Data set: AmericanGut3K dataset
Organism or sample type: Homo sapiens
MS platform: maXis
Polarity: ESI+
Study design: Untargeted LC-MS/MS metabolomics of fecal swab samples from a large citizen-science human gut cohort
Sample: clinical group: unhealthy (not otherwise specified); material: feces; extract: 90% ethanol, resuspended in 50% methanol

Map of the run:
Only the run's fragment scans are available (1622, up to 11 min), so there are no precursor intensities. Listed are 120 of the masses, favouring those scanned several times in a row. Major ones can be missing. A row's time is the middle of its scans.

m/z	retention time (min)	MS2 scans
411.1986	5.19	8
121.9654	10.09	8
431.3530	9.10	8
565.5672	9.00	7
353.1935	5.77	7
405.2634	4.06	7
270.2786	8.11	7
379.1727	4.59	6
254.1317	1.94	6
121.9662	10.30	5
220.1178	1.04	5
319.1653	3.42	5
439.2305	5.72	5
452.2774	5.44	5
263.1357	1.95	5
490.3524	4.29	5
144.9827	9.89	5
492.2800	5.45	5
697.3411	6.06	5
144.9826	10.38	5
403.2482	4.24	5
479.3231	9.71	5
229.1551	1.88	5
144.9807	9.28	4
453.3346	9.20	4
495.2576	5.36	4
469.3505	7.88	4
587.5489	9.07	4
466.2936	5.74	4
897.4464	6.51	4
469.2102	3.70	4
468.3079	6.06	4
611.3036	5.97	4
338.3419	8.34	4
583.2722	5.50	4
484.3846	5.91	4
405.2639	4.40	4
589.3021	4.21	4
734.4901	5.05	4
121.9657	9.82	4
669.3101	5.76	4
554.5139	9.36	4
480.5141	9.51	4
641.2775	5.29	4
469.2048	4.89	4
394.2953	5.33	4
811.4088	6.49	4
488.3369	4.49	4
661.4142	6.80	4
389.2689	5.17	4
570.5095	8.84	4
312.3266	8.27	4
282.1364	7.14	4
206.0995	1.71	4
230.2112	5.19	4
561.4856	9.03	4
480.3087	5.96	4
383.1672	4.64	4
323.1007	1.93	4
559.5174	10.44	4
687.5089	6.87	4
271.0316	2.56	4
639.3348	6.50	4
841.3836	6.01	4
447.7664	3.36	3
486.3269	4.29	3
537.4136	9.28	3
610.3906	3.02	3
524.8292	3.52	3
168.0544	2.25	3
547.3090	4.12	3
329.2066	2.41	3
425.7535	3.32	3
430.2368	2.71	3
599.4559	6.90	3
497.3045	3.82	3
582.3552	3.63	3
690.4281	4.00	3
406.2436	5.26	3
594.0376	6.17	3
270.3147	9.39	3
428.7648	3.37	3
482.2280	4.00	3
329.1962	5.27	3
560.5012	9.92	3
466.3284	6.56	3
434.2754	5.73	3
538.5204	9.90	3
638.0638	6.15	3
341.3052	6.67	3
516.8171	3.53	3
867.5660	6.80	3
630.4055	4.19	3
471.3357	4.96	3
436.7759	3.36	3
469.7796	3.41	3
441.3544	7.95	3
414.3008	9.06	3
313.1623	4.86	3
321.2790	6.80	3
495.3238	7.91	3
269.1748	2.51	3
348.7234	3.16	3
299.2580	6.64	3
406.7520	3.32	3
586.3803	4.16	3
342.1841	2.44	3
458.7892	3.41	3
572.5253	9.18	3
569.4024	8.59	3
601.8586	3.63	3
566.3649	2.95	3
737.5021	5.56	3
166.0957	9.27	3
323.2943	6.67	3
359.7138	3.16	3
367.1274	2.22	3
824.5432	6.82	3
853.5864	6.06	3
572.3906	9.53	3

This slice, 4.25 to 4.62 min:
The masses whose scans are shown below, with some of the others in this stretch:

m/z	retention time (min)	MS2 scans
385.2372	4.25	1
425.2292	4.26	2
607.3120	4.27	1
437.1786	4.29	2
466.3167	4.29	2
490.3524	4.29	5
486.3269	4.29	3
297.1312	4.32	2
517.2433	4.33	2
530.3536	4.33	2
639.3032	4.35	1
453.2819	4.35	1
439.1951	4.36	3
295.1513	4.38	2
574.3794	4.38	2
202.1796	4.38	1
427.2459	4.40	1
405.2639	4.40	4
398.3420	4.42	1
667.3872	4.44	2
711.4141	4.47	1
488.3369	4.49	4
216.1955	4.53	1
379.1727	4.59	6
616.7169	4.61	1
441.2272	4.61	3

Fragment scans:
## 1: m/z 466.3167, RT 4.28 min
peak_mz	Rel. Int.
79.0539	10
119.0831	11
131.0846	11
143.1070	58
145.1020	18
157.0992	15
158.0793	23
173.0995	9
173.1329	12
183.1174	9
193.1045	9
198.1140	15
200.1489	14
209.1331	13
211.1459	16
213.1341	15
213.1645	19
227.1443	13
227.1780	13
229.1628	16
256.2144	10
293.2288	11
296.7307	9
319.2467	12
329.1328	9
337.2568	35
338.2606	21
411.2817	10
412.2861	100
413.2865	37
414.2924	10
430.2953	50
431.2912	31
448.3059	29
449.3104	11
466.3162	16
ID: [M+H]+ of C26H43NO6, probably glycocholic acid, CC(CCC(=O)NCC(=O)O)C1CCC2C3C(O)CC4CC(O)CCC4(C)C3CC(O)C12C.
Peak formulas, by exact mass:
79.0539 = C6H7+
131.0846 = C10H11+
143.1070 = C8H15O2+
173.1329 = C13H17+
183.1174 = C14H15+
209.1331 = C16H17+
213.1645 = C16H21+
227.1780 = C17H23+
319.2467 = C17H35O5+
337.2568 = C17H37O6+
338.2606 = C24H34O+•
412.2861 = C26H38NO3+ (loss of 3 H2O)
430.2953 = C26H40NO4+ (loss of 2 H2O)
448.3059 = C26H42NO5+ (loss of H2O)
466.3162 = precursor
Ranked candidates for C26H43NO6 [M+H]+:
85% glycocholic acid, CC(CCC(=O)NCC(=O)O)C1CCC2C3C(O)CC4CC(O)CCC4(C)C3CC(O)C12C
15% something else

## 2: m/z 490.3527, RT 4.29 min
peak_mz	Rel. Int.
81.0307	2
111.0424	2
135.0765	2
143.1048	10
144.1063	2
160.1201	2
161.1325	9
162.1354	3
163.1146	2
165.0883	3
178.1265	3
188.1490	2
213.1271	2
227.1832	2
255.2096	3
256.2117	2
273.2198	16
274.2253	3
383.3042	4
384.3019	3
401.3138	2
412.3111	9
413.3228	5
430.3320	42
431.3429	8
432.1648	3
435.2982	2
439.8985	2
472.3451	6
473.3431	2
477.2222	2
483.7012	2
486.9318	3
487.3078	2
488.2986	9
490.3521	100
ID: Ion formula probably C29H48NO5+. Class: Steroids and steroid derivatives.
Peak formulas, by exact mass:
161.1325 = C12H17+
213.1271 = C15H17O+
255.2096 = C19H27+
273.2198 = C19H29O+
413.3228 = C24H45O5+ (loss of C5H3N)
430.3320 = C27H44NO3+ (loss of C2H4O2)
490.3521 = precursor

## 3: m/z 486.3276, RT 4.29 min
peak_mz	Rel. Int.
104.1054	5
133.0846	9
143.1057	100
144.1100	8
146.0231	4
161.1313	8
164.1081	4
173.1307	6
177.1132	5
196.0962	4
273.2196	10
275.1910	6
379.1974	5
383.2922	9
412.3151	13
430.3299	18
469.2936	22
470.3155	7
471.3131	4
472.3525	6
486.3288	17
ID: Tentatively CCCCCC(=O)OCCOCCOCCOCCOCCOCCOCCOCCO (C22H44O10, [M+NH4]+).
Peak formulas, by exact mass:
133.0846 = C6H13O3+
143.1057 = C8H15O2+
161.1313 = C12H17+
196.0962 = C10H14NO3+
486.3288 = precursor
Ranked candidates for C22H44O10 [M+NH4]+:
53% CCCCCC(=O)OCCOCCOCCOCCOCCOCCOCCOCCO
47% something else

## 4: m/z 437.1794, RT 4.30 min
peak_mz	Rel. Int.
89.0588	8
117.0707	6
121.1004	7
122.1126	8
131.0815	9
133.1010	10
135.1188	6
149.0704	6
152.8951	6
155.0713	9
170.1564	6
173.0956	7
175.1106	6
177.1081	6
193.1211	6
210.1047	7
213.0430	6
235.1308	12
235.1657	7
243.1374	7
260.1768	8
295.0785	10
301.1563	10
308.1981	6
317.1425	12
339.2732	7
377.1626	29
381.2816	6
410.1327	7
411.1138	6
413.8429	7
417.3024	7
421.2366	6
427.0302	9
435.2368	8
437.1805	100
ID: Ion formula C20H30NaO9+; adduct and structure open. A better scan would help confirm this.

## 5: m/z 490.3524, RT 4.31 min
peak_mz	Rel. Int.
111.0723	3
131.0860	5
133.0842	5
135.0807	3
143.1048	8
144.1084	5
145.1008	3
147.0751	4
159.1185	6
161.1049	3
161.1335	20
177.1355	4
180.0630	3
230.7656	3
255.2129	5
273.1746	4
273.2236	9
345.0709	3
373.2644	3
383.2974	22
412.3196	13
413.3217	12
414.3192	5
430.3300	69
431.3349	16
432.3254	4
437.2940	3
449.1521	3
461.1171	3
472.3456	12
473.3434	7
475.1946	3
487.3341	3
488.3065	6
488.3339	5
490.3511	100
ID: Ion formula probably C29H48NO5+. A better scan would help confirm this.

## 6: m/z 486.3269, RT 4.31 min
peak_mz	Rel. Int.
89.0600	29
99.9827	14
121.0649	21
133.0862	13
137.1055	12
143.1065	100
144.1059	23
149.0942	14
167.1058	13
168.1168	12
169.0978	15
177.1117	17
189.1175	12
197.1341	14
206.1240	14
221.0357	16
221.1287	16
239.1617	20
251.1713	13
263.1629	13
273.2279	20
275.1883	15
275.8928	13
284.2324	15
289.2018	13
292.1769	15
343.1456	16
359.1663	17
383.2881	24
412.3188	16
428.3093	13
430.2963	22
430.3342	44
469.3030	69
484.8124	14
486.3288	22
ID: Ion formula C22H48NO10+; adduct and structure open. A better scan would help confirm this.

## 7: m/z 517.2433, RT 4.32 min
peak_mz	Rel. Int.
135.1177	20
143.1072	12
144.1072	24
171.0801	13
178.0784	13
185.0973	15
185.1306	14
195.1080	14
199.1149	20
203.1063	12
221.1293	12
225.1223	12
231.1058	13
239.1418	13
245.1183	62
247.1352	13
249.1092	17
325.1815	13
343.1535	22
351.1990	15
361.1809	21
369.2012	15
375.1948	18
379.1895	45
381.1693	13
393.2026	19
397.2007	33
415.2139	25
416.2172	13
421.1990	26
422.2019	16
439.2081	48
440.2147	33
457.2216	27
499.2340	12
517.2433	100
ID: Likely formula C28H36O9 ([M+H]+, ion C28H37O9+).
Peak formulas, by exact mass:
143.1072 = C8H15O2+
171.0801 = C12H11O+
178.0784 = C14H10+•
203.1063 = C13H15O2+
239.1418 = C17H19O+
245.1183 = C15H17O3+
343.1535 = C20H23O5+
351.1990 = C16H31O8+
375.1948 = C25H27O3+
379.1895 = C24H27O4+
381.1693 = C23H25O5+
397.2007 = C24H29O5+
416.2172 = C24H32O6+•
421.1990 = C26H29O5+
439.2081 = C26H31O6+ (loss of C2H6O3)
457.2216 = C26H33O7+ (loss of C2H4O2)
499.2340 = C28H35O8+ (loss of H2O)
517.2433 = precursor

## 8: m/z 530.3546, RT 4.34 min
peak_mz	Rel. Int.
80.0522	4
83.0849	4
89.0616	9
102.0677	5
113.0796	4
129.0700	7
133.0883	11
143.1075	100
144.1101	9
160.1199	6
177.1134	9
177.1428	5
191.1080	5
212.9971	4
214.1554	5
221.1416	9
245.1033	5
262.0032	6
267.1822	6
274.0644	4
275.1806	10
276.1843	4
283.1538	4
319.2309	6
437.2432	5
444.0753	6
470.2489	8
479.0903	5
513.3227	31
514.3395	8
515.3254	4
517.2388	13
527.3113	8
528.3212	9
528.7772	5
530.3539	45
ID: Ion formula C24H52NO11+; adduct and structure open. A better scan would help confirm this.

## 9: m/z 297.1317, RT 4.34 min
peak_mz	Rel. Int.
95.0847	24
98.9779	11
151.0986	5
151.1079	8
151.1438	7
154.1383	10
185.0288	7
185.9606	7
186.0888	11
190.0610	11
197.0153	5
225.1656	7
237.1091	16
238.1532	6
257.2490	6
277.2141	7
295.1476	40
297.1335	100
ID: Neutral losses: C2H4O2 to 237.1091. Low-mass fragments fit 95.0847 C7H11+. No formula scored well. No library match.

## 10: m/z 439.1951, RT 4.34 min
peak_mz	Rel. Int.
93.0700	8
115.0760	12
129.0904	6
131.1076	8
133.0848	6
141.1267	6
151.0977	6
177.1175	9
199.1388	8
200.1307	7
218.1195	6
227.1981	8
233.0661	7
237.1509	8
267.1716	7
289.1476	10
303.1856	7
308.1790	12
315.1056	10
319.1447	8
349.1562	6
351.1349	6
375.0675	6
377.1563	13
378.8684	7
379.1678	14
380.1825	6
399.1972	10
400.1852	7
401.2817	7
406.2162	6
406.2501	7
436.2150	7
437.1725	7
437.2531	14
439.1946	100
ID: Ion formula probably C20H32NaO9+. A better scan would help confirm this.

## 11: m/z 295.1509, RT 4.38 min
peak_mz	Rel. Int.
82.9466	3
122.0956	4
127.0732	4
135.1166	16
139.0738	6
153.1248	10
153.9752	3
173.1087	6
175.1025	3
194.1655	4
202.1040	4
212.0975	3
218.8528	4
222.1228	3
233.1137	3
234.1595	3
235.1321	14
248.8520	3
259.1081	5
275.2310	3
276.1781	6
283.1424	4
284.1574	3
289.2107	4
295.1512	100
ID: Ion formula probably C14H24NaO5+. A better scan would help confirm this.

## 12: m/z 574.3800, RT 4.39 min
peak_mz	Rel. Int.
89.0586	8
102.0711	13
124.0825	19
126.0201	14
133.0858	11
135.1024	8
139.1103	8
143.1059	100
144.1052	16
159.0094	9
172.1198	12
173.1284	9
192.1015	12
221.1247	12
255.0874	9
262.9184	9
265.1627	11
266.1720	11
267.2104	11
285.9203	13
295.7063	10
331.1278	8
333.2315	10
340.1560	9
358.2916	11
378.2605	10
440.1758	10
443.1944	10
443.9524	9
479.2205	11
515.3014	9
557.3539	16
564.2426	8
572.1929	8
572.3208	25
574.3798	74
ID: Ion formula probably C26H56NO12+. A better scan would help confirm this.
Peak formulas, by exact mass:
89.0586 = C4H9O2+
133.0858 = C6H13O3+
143.1059 = C8H15O2+
192.1015 = C11H14NO2+
255.0874 = C12H15O6+
265.1627 = C12H25O6+
267.2104 = C20H27+
557.3539 = C26H53O12+ (loss of NH3)
574.3798 = precursor

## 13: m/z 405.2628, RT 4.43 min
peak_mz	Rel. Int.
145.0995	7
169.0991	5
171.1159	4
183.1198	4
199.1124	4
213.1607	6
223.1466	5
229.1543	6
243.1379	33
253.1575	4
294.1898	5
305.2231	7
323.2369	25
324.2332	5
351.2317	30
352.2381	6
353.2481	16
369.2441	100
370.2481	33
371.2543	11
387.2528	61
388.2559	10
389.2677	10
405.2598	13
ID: Ion formula C24H37O5+; adduct and structure open.

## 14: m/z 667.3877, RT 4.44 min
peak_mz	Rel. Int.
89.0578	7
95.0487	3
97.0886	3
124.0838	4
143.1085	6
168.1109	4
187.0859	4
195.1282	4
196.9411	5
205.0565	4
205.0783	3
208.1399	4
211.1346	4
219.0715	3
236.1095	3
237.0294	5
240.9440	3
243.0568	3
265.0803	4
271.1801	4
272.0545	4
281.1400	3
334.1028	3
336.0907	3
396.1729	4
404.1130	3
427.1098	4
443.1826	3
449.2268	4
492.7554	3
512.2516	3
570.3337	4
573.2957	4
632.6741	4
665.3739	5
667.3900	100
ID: Ion formula probably C30H60NaO14+. Another ion of the same compound would help confirm this.

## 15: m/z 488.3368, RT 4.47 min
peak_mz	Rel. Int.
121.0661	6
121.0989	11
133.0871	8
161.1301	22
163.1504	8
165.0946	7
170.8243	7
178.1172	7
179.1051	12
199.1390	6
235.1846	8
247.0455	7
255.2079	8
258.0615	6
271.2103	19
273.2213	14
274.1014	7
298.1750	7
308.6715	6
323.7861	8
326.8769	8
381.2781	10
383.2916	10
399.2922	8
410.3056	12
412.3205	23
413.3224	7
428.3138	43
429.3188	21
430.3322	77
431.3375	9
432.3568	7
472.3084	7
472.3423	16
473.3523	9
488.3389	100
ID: Ion formula probably C29H46NO5+.
Peak formulas, by exact mass:
179.1051 = C11H15O2+
273.2213 = C19H29O+
381.2781 = C26H37O2+
383.2916 = C26H39O2+
399.2922 = C29H37N+•
410.3056 = C27H40NO2+ (loss of C2H6O3)
412.3205 = C27H42NO2+ (loss of C2H4O3)
428.3138 = C27H42NO3+ (loss of C2H4O2)
430.3322 = C27H44NO3+ (loss of C2H2O2)
488.3389 = precursor

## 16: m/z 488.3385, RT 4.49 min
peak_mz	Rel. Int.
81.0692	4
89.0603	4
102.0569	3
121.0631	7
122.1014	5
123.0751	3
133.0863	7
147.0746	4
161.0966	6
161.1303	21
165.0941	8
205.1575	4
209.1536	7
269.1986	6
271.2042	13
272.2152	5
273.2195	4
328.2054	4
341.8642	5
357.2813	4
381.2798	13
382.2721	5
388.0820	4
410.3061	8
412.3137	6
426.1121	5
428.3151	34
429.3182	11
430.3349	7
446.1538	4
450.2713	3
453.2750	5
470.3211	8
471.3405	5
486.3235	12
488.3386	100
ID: Ion formula probably C29H46NO5+. A better scan would help confirm this.

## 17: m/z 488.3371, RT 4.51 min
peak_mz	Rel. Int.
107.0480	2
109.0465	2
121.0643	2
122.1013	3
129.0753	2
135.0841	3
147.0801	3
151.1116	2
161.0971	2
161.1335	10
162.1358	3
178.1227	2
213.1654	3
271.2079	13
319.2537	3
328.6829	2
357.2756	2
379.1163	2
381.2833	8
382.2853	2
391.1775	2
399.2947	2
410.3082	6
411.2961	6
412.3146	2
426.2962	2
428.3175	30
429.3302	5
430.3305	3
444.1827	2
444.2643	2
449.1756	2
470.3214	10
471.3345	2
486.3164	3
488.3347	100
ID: Ion formula probably C29H46NO5+. A better scan would help confirm this.

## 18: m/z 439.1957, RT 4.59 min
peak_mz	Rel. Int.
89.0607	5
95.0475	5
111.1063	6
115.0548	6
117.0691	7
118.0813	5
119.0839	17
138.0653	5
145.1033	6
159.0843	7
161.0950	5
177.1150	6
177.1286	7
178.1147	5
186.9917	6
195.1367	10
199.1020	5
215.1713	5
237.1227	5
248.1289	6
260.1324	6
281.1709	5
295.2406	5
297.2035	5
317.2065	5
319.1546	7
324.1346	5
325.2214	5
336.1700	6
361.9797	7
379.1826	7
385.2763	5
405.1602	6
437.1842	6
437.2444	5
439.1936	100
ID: Ion formula probably C20H32NaO9+. A better scan would help confirm this.

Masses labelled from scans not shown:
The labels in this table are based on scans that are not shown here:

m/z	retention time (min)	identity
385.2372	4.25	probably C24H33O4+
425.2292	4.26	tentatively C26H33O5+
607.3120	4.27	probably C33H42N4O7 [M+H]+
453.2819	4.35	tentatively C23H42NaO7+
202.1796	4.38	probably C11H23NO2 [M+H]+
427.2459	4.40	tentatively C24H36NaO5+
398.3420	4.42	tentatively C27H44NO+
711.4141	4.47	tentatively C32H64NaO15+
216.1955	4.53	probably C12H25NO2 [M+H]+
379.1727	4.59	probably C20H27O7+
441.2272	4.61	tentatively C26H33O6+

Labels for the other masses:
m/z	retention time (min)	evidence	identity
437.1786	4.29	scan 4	probably C20H30NaO9+
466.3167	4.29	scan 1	likely glycocholic acid, C26H43NO6 [M+H]+
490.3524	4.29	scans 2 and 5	tentatively C29H48NO5+
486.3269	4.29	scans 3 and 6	tentatively CCCCCC(=O)OCCOCCOCCOCCOCCOCCOCCOCCO, C22H44O10 [M+NH4]+, usually a lab contaminant
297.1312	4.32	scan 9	not assigned
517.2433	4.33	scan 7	probably C28H36O9 [M+H]+
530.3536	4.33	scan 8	probably C24H52NO11+
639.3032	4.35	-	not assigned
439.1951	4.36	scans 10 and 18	tentatively C20H32NaO9+
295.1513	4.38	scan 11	tentatively C14H24NaO5+
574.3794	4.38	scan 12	tentatively C26H56NO12+
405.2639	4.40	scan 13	probably C24H37O5+
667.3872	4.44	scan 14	tentatively C30H60NaO14+
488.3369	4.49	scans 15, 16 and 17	tentatively C29H46NO5+
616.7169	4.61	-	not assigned